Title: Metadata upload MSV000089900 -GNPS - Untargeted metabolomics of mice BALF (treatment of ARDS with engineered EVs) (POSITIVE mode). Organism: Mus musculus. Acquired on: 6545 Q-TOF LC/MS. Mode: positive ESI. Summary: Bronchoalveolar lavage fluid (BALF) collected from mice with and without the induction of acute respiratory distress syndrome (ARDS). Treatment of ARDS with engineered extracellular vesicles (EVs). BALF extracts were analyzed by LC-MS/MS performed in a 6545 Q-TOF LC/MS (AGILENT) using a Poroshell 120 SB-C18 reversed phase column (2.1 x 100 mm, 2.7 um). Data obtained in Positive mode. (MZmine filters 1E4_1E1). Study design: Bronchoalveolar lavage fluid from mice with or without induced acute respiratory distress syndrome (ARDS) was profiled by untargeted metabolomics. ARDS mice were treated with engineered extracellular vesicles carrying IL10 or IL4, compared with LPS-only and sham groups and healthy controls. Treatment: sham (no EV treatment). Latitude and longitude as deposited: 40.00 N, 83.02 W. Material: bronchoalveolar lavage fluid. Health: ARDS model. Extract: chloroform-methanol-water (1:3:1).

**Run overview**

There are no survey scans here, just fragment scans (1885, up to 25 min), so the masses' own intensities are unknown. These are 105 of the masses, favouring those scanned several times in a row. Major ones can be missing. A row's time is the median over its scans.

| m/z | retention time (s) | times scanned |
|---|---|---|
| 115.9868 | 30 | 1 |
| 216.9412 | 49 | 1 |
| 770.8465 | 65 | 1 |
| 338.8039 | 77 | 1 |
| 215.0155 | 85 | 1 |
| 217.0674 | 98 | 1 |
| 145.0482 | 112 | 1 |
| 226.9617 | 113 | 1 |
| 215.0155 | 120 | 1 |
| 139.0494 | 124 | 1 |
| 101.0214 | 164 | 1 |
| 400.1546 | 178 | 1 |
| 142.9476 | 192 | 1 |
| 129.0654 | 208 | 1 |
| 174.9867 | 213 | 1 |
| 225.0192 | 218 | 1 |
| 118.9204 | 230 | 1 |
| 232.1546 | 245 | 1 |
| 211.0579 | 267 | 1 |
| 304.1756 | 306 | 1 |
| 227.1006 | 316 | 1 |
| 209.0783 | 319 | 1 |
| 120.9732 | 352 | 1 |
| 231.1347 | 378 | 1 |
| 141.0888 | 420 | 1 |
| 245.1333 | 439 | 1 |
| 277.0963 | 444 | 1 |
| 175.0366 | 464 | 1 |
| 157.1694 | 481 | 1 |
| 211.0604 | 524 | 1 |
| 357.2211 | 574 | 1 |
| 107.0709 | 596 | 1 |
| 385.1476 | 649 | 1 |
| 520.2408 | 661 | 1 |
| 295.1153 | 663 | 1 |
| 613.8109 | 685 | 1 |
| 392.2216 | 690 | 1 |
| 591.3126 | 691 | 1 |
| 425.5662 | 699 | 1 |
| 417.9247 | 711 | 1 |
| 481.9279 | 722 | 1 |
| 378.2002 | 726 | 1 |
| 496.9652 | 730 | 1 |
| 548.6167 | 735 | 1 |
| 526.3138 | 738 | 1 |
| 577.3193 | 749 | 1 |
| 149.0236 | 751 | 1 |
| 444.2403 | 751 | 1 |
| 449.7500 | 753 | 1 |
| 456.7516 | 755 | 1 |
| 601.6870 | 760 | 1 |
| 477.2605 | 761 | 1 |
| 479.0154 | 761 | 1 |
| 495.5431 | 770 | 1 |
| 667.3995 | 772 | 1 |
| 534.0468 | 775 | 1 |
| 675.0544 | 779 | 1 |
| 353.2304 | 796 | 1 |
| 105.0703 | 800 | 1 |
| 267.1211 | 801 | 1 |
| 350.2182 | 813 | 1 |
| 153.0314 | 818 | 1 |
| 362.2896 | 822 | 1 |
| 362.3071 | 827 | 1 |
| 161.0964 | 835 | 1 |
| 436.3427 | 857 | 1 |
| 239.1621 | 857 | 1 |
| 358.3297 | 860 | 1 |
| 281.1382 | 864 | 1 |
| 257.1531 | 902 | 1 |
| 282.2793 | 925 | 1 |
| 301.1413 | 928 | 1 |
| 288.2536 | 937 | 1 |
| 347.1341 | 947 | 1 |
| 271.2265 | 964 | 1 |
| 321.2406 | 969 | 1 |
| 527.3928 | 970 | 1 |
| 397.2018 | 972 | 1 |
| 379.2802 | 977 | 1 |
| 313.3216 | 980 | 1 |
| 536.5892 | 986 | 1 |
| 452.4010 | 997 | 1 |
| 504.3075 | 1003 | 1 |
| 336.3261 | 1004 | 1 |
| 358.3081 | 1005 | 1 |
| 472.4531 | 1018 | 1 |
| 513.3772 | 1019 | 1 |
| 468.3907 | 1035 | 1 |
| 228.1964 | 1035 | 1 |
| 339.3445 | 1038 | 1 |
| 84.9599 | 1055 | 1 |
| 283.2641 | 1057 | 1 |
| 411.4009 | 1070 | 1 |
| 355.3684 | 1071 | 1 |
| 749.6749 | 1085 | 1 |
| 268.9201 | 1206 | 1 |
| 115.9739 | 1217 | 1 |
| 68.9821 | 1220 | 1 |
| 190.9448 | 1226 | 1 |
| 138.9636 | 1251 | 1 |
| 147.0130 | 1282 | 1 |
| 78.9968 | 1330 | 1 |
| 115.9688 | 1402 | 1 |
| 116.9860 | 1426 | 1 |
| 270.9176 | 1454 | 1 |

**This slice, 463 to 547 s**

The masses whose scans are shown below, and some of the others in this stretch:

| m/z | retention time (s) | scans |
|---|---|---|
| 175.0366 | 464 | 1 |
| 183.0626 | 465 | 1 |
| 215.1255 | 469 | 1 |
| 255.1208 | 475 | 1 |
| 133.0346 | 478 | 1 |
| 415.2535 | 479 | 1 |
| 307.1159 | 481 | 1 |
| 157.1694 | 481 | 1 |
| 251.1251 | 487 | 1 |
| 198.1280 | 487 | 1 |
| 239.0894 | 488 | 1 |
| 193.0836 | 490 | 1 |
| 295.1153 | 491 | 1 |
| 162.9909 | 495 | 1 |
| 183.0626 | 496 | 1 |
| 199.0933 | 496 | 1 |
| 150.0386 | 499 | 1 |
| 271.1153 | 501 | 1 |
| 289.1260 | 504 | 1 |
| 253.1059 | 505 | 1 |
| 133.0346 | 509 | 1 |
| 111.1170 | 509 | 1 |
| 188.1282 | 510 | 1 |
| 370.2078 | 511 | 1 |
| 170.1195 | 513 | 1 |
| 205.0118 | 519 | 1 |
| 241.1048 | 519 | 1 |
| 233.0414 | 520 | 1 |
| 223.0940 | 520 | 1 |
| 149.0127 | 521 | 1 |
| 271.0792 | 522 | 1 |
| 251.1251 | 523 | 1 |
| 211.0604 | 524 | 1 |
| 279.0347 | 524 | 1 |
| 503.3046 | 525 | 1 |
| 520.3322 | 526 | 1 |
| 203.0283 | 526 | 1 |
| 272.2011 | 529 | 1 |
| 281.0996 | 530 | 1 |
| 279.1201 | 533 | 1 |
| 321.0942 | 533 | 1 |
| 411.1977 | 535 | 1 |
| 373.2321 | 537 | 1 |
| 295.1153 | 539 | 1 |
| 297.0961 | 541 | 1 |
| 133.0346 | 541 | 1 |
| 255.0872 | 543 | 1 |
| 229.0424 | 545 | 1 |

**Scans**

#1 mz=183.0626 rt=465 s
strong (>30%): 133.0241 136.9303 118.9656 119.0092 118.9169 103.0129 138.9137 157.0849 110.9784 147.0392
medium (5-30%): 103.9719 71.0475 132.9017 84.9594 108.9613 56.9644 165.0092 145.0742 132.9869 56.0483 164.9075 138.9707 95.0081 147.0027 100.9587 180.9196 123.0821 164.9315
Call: Tentative composition C7H12NaO4+. This scan alone may not settle the call. Much of the strong signal is not assigned to this ion.

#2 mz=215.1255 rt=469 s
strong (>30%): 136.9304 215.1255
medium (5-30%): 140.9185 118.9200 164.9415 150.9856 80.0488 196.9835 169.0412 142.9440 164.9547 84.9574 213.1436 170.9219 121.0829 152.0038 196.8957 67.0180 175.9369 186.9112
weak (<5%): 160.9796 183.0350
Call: Tentative composition C9H20NaO4+. Another ion of the same compound would help confirm this. Much of the strong signal is not assigned to this ion.

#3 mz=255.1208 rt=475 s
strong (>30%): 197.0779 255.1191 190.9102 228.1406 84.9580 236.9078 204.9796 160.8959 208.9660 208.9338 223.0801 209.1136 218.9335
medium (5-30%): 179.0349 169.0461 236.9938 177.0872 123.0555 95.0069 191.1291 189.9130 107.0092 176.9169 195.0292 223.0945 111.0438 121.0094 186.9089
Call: Mass differences fit CH4O to 223.0945, CH2O2 to 209.1136.

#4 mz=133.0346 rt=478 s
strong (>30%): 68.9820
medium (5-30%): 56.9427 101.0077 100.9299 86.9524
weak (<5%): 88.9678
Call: Likely magnesium adduct ion: MgC3H9O4+.

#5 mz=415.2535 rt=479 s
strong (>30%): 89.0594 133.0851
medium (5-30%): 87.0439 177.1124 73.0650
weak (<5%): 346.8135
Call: [M+H]+ of C18H38O10, probably Nonaethylene glycol, OCCOCCOCCOCCOCCOCCOCCOCCOCCO. Class: Organooxygen compounds.
Annotated peaks: m/z 73.0650 C4H9O+; m/z 87.0439 C4H7O2+; m/z 89.0594 C4H9O2+ (piece *CCOCCO); m/z 133.0851 C6H13O3+ (piece *CCOCCOCCO); m/z 177.1124 C8H17O4+ (piece *CCOCCOCCOCCO)
Possible structures for C18H38O10 [M+H]+ (probability): Nonaethylene glycol, OCCOCCOCCOCCOCCOCCOCCOCCOCCO: 0.89; something else: 0.11

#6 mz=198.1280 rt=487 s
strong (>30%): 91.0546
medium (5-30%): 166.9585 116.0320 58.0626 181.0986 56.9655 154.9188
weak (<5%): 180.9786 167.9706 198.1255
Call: Tentative composition C14H16N+. Class: Benzene and substituted derivatives.
Annotated peaks: m/z 91.0546 C7H7+; m/z 181.0986 C14H13+ (NH3 lost); m/z 198.1255 C14H16N+ (precursor)

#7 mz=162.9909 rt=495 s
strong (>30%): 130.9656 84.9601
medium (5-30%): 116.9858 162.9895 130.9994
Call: Reads as inorganic or metal-containing ion.

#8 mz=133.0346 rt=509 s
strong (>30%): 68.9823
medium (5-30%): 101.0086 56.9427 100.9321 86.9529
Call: Likely magnesium adduct ion: MgC3H9O4+.

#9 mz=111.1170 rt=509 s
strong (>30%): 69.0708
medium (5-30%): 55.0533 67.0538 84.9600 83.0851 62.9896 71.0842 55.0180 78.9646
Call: Ion formula C8H15+; adduct and structure open.
Annotated peaks: m/z 55.0533 C4H7+ (C4H8 lost); m/z 67.0538 C5H7+ (C3H8 lost); m/z 69.0708 C5H9+ (C3H6 lost); m/z 71.0842 C5H11+ (C3H4 lost); m/z 83.0851 C6H11+ (C2H4 lost)

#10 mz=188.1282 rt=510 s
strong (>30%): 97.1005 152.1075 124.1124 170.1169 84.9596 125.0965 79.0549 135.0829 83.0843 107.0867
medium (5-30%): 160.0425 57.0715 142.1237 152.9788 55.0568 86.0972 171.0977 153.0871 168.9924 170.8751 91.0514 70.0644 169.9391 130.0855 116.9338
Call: Ion C9H18NO3+, likely [M+H]+ of C9H17NO3; structure open.
Annotated peaks: m/z 57.0715 C4H9+; m/z 70.0644 C4H8N+; m/z 79.0549 C6H7+; m/z 83.0843 C6H11+; m/z 86.0972 C5H12N+; m/z 97.1005 C7H13+ (C2H5NO3 lost); m/z 107.0867 C8H11+; m/z 124.1124 C8H14N+ (CH2O2 + H2O lost); m/z 125.0965 C8H13O+ (CH5NO2 lost); m/z 130.0855 C6H12NO2+ (C3H6O lost); m/z 142.1237 C8H16NO+ (CH2O2 lost); m/z 152.1075 C9H14NO+ (2 H2O lost); m/z 170.1169 C9H16NO2+ (H2O lost)
Possible structures for C9H17NO3 [M+H]+ (probability): 9-amino-9-oxononanoic acid, NC(=O)CCCCCCCC(=O)O: 0.14; 8-amino-7-oxononanoic acid, CC(N)C(=O)CCCCCC(=O)O: 0.08; something else: 0.78

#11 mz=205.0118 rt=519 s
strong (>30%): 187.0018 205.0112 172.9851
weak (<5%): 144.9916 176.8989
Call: Mass differences fit H2O to 187.0018, CH4O to 172.9851. Formula candidates: C5H6ClN4O3+ 0.54. Top candidate: [M+H]+ of C5H5ClN4O3. Assuming C5H6ClN4O3+: peaks explained: 187.0018 C5H4ClN4O2+, 172.9851 C4H2ClN4O2+.

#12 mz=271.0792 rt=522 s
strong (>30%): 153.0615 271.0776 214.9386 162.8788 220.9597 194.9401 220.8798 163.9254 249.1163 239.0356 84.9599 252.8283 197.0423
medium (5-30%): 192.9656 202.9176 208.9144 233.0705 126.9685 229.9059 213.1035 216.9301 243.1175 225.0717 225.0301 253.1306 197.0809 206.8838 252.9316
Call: Mass differences fit CH2O2 to 225.0717, C2H2O3 to 197.0809.

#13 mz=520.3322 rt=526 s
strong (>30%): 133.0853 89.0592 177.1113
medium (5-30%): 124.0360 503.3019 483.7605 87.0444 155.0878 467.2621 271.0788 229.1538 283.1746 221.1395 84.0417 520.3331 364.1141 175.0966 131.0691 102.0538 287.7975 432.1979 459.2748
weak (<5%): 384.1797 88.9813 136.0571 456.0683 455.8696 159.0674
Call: [M+NH4]+ of C22H46O12, probably undecaethylene glycol, OCCOCCOCCOCCOCCOCCOCCOCCOCCOCCOCCO. Class: Organooxygen compounds.
Annotated peaks: m/z 87.0444 C4H7O2+; m/z 89.0592 C4H9O2+ (piece *CCOCCO); m/z 131.0691 C6H11O3+; m/z 133.0853 C6H13O3+ (piece *CCOCCOCCO); m/z 175.0966 C8H15O4+; m/z 177.1113 C8H17O4+ (piece *CCOCCOCCOCCO); m/z 221.1395 C10H21O5+ (piece *CCOCCOCCOCCOCCO); m/z 271.0788 C12H15O7+; m/z 283.1746 C12H27O7+ (piece *OCCOCCOCCOCCOCCOCCO); m/z 459.2748 C20H43O11+ (piece *OCCOCCOCCOCCOCCOCCOCCOCCOCCOCCO); m/z 503.3019 C22H47O12+ (NH3 lost); m/z 520.3331 C22H50NO12+ (precursor)
Possible structures for C22H46O12 [M+NH4]+ (probability): undecaethylene glycol, OCCOCCOCCOCCOCCOCCOCCOCCOCCOCCOCCO: 0.83; CCOC(O)COCCOCCOCCOCCOCCOCCOCCOCCOCCO: 0.05; something else: 0.12

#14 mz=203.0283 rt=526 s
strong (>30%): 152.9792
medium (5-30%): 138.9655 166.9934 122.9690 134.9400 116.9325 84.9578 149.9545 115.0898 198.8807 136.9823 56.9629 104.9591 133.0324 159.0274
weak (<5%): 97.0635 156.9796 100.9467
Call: Reads as inorganic or metal-containing ion. This scan alone may not settle the call.

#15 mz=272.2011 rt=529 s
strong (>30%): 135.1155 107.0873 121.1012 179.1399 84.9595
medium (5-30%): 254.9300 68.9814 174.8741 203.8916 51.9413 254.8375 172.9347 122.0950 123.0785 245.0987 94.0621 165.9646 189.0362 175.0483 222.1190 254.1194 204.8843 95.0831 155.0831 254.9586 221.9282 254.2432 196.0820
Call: Tentative composition C18H26NO+. Much of the strong signal is not assigned to this ion.

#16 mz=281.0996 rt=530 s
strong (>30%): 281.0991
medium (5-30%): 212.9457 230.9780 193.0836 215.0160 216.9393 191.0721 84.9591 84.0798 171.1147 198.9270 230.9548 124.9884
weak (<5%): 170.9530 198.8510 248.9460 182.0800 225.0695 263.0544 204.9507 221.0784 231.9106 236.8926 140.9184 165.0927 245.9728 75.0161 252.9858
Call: Mass differences fit C2H4O2 to 221.0784.

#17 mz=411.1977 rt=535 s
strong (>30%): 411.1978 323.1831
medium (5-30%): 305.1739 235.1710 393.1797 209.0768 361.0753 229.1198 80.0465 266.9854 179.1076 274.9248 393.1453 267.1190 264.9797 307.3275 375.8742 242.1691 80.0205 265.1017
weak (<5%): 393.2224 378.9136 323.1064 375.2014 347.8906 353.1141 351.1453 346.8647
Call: Not annotated.

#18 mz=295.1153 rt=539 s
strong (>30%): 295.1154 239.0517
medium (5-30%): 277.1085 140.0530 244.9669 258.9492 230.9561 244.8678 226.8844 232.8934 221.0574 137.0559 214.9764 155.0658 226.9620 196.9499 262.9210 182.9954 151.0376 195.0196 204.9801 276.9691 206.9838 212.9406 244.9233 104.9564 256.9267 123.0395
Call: Tentative composition C13H20NaO6+. This spectrum alone may not be enough to confirm it.

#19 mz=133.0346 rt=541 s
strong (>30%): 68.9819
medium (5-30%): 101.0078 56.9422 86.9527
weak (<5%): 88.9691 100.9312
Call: Likely magnesium adduct ion: MgC3H9O4+.

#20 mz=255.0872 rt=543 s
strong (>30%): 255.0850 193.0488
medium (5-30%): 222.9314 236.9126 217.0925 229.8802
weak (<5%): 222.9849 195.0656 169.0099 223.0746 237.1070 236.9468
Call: Ion C12H15O6+, likely [M+H]+ of C12H14O6; structure open. This scan alone may not settle the call.
Annotated peaks: m/z 193.0488 C10H9O4+ (C2H6O2 lost); m/z 195.0656 C10H11O4+ (C2H4O2 lost); m/z 255.0850 C12H15O6+ (precursor)
Possible structures for C12H14O6 [M+H]+ (probability): Bis(2-Hydroxyethyl) terephthalate, O=C(OCCO)c1ccc(C(=O)OCCO)cc1: 0.10; bis(2-hydroxyethyl) benzene-1,2-dicarboxylate, O=C(OCCO)c1ccccc1C(=O)OCCO: 0.07; bis(methoxymethyl) benzene-1,2-dicarboxylate, COCOC(=O)c1ccccc1C(=O)OCOC: 0.03; something else: 0.80

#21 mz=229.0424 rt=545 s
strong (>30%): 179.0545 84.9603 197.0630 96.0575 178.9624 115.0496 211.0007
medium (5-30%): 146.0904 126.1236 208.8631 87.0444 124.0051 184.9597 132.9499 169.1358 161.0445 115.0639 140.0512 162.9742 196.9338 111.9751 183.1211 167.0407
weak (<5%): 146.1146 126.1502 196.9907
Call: Unassigned.

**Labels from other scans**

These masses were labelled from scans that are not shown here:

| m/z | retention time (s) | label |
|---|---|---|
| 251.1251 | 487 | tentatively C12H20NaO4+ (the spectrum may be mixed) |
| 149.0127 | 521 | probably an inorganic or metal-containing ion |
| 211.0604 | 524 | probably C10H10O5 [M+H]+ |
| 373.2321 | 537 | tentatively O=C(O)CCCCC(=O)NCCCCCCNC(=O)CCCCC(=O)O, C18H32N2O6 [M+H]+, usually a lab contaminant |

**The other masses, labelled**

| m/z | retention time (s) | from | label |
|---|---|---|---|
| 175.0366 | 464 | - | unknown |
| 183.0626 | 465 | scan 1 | tentatively C7H12NaO4+ (the spectrum may be mixed) |
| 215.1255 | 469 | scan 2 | tentatively C9H20NaO4+ (the spectrum may be mixed) |
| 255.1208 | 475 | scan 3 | unknown |
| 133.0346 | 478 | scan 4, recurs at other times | probably a magnesium adduct ion (perhaps background, or a peak's tail) |
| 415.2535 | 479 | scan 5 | likely Nonaethylene glycol, C18H38O10 [M+H]+, usually a lab contaminant |
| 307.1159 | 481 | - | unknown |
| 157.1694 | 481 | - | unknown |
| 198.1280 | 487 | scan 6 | tentatively C14H16N+ |
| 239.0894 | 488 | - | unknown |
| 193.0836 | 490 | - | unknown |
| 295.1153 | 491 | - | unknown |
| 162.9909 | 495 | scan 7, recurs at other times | probably an inorganic or metal-containing ion (perhaps background, or a peak's tail) |
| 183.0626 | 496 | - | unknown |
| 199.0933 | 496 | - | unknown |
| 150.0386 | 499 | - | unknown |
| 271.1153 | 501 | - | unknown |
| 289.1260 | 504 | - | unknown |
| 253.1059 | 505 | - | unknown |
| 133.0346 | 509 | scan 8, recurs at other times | probably a magnesium adduct ion (perhaps background, or a peak's tail) |
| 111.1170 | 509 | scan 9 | C8H15+ |
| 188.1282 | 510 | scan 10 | probably C9H17NO3 [M+H]+ |
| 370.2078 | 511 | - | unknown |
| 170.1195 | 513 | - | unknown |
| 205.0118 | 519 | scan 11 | unknown |
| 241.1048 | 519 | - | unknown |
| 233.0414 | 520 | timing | probably [M+Na]+ of the molecule that gives 211.0604 (C10H10O5) |
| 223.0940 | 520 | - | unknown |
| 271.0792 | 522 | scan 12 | unknown |
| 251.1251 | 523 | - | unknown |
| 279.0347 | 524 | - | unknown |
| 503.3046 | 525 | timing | probably [M+H]+ of the molecule that gives 520.3322 (likely undecaethylene glycol), usually a lab contaminant |
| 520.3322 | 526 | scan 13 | likely undecaethylene glycol, C22H46O12 [M+NH4]+, usually a lab contaminant |
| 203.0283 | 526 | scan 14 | probably an inorganic or metal-containing ion |
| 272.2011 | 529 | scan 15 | tentatively C18H26NO+ (the spectrum may be mixed) |
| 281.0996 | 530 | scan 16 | unknown |
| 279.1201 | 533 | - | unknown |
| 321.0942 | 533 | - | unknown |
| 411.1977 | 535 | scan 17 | unknown |
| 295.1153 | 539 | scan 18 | tentatively C13H20NaO6+ |
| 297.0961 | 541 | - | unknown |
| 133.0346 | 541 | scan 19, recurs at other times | probably a magnesium adduct ion (perhaps background, or a peak's tail) |
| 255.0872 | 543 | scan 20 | probably C12H14O6 [M+H]+ |
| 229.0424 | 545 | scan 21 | unknown |

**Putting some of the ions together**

- At 524 s, 2 masses probably come from one molecule, C10H10O5: 211.0604 [M+H]+ and 233.0414 [M+Na]+.
- At 526 s, 2 masses probably come from one molecule, likely undecaethylene glycol (C22H46O12), usually a lab contaminant: 520.3322 [M+NH4]+ and 503.3046 [M+H]+.